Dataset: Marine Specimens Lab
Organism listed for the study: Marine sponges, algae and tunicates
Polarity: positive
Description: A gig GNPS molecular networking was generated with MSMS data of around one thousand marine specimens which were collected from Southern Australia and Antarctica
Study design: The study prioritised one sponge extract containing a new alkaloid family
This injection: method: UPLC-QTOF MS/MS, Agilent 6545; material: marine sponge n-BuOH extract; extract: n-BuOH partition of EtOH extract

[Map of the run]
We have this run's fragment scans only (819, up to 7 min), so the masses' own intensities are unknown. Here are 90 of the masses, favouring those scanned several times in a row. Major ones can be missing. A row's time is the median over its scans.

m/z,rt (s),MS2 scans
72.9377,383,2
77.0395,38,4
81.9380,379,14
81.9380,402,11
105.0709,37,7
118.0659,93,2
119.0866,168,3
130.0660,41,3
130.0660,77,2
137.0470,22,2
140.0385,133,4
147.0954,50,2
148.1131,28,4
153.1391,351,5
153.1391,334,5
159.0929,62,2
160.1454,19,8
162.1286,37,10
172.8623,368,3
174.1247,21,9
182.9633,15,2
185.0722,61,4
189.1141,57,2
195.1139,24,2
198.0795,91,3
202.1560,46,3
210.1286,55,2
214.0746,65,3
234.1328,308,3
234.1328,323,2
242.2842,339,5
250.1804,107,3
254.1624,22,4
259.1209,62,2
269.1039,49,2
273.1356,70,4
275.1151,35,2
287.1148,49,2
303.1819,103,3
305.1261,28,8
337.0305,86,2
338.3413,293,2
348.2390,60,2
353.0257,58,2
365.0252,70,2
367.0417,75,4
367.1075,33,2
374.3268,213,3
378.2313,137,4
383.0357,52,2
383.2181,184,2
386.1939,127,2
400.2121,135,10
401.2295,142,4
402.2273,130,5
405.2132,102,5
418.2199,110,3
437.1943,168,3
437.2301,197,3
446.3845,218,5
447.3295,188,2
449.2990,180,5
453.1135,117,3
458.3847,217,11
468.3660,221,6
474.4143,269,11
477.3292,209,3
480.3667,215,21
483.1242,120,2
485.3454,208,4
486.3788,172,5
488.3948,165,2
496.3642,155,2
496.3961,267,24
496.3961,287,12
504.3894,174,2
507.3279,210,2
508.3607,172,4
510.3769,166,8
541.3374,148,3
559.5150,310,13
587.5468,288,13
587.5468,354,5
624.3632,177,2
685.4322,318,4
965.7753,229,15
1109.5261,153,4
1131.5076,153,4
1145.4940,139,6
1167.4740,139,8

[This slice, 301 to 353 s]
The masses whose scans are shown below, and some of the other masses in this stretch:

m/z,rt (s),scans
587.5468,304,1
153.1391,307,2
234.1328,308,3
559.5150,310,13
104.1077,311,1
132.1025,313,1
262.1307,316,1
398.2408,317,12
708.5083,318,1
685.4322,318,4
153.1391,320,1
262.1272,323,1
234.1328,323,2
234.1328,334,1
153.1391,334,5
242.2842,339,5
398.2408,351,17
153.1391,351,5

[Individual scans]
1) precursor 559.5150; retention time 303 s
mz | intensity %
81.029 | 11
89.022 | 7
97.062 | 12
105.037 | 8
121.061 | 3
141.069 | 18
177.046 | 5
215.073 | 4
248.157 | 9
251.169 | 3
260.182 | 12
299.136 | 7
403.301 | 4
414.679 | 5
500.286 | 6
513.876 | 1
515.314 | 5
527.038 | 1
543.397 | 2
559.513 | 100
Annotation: Ion formula C34H68N2NaO2+; adduct and structure open. Another ion of the same compound would help confirm this.

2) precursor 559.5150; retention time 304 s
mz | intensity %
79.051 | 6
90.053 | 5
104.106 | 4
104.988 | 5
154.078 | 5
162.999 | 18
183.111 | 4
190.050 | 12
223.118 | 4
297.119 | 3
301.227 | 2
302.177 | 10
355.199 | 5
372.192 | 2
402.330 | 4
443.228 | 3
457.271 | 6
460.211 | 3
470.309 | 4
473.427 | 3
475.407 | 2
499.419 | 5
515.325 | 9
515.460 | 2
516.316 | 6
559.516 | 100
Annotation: Ion formula C34H68N2NaO2+; adduct and structure open. Another ion of the same compound would help confirm this.

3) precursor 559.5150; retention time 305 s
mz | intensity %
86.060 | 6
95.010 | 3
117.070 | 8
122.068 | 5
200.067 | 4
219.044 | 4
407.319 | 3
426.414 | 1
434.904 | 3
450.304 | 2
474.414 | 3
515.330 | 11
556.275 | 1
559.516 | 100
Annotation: Ion formula C34H68N2NaO2+; adduct and structure open. Another ion of the same compound would help confirm this.

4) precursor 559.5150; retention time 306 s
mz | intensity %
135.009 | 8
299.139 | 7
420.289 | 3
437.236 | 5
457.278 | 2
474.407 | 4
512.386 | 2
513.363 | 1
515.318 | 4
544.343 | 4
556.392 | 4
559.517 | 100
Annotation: Ion formula C34H68N2NaO2+; adduct and structure open. Another ion of the same compound would help confirm this.

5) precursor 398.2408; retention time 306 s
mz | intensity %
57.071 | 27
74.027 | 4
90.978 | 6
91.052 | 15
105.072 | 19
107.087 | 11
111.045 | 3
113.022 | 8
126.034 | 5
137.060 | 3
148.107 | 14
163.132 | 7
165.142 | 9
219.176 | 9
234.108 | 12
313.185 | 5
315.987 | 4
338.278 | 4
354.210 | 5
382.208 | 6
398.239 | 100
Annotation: Small ions: 163.132 C8H19O3+, 111.045 C6H7O2+, 107.087 C8H11+. No formula scored well. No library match.

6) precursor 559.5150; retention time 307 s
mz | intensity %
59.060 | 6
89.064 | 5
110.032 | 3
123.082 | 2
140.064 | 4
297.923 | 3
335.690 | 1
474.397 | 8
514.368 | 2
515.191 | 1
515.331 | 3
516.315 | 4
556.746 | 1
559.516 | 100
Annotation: Ion formula C34H68N2NaO2+; adduct and structure open. Another ion of the same compound would help confirm this.

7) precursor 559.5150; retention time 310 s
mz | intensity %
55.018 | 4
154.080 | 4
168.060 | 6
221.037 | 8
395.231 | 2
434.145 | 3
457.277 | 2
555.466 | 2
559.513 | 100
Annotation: Best ion formula, uncertain: C34H68N2NaO2+. Another ion of the same compound would help confirm this.

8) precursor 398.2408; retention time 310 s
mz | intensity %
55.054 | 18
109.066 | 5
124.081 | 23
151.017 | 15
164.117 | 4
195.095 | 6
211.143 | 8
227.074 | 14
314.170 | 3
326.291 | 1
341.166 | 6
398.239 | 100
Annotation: Small ions: 109.066 C7H9O+, 55.054 C4H7+. No formula scored well. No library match.

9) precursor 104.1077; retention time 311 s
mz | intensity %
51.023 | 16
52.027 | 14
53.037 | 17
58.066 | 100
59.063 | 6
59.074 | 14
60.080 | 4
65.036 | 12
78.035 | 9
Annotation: Ion formula C5H14NO+; adduct and structure open. Class: Organonitrogen compounds. This scan alone may not settle the call.
Fragment ions: 53.037 = C4H5+; 58.066 = C3H8N+ (loss of C2H6O)

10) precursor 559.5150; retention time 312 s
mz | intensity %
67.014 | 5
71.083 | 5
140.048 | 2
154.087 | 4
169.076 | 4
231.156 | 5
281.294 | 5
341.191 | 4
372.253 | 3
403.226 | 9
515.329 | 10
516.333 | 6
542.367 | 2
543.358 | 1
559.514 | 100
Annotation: Ion formula C34H68N2NaO2+; adduct and structure open. Another ion of the same compound would help confirm this.

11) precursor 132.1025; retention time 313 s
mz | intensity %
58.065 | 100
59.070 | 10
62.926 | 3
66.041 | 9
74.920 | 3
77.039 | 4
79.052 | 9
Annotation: Ion formula C6H14NO2+; adduct and structure open. This scan alone may not settle the call.
Possible structures (probability): Alanine betaine, CC(C(=O)[O-])[N+](C)(C)C as [M+H]+ (27%); (2-methoxy-2-oxoethyl)-trimethylazanium, COC(=O)C[N+](C)(C)C as [M]+ (5%); Beta-alanine betaine, C[N+](C)(C)CCC(=O)[O-] as [M+H]+ (3%); (3-hydroxy-2-oxopropyl)-trimethylazanium, C[N+](C)(C)CC(=O)CO as [M]+ (3%); other (62%)
Fragment ions: 58.065 = C3H8N+ (loss of C3H6O2)

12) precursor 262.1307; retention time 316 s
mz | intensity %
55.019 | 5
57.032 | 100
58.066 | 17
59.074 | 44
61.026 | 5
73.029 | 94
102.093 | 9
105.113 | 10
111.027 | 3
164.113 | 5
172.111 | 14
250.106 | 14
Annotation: Small ions: 105.113 C3H13N4+, 102.093 C5H12NO+, 73.029 C3H5O2+, 58.066 C3H8N+, 57.032 C3H5O+, 55.019 C3H3O+. No formula scored well. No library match.

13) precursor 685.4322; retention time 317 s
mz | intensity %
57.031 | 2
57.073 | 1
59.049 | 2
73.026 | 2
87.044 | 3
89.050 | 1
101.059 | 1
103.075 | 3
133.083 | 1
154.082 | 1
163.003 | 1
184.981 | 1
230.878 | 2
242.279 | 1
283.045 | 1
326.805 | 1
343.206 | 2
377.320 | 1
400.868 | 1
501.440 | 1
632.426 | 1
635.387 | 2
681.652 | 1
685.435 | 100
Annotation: Best ion formula, uncertain: C42H63NaO4P+. Another ion of the same compound would help confirm this.

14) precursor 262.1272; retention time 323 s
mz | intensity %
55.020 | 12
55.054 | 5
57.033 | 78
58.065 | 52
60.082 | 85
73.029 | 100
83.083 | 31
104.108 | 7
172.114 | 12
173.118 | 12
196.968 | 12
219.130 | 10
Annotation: Best ion formula, uncertain: C11H20NO6+.
Fragment ions: 55.054 = C4H7+; 57.033 = C3H5O+; 58.065 = C3H8N+; 73.029 = C3H5O2+ (loss of C8H15NO4); 104.108 = C5H14NO+ (loss of C6H6O5); 173.118 = C9H17O3+ (loss of C2H3NO3)

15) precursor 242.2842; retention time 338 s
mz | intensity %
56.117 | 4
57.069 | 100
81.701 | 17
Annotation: Ion formula C16H36N+; adduct and structure open. Class: Organonitrogen compounds. This scan alone may not settle the call.
Fragment ions: 57.069 = C4H9+ (loss of C12H27N)

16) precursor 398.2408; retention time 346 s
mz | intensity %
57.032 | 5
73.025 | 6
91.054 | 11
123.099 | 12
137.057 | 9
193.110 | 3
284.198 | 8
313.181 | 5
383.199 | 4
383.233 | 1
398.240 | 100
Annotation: Best ion formula, uncertain: C23H32N3O3+. This scan alone may not settle the call.
Fragment ions: 91.054 = C7H7+; 284.198 = C14H26N3O3+ (loss of C9H6); 313.181 = C20H25O3+ (loss of C3H7N3); 398.240 = C23H32N3O3+ (precursor)

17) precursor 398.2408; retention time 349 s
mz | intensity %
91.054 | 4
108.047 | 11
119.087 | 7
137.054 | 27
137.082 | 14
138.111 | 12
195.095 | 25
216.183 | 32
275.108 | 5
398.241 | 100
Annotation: Best ion formula, uncertain: C23H32N3O3+. This scan alone may not settle the call.

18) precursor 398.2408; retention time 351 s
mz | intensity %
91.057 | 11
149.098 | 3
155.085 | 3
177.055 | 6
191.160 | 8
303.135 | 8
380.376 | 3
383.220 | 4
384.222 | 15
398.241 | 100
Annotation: Best ion formula, uncertain: C23H32N3O3+. This scan alone may not settle the call.

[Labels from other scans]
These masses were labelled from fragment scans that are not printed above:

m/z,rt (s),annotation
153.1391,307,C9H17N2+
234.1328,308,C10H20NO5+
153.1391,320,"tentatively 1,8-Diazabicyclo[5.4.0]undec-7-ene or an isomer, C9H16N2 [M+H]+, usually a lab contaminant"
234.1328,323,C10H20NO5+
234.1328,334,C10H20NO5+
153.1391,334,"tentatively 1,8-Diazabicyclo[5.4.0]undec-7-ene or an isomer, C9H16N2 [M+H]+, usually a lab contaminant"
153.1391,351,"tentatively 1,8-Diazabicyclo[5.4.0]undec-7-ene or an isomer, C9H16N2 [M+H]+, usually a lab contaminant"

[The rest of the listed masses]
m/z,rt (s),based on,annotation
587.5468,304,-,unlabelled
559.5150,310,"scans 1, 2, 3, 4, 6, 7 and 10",probably C34H68N2NaO2+
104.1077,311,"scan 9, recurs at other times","probably C5H14NO+ (perhaps background, or a peak's tail)"
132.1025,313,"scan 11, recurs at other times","probably C6H14NO2+ (perhaps background, or a peak's tail)"
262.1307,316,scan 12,unlabelled
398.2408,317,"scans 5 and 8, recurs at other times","unlabelled (perhaps background, or a peak's tail)"
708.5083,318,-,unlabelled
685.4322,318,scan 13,tentatively C42H63NaO4P+
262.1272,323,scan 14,tentatively C11H20NO6+
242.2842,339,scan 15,probably C16H36N+
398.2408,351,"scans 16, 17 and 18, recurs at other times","tentatively C23H32N3O3+ (perhaps background, or a peak's tail)"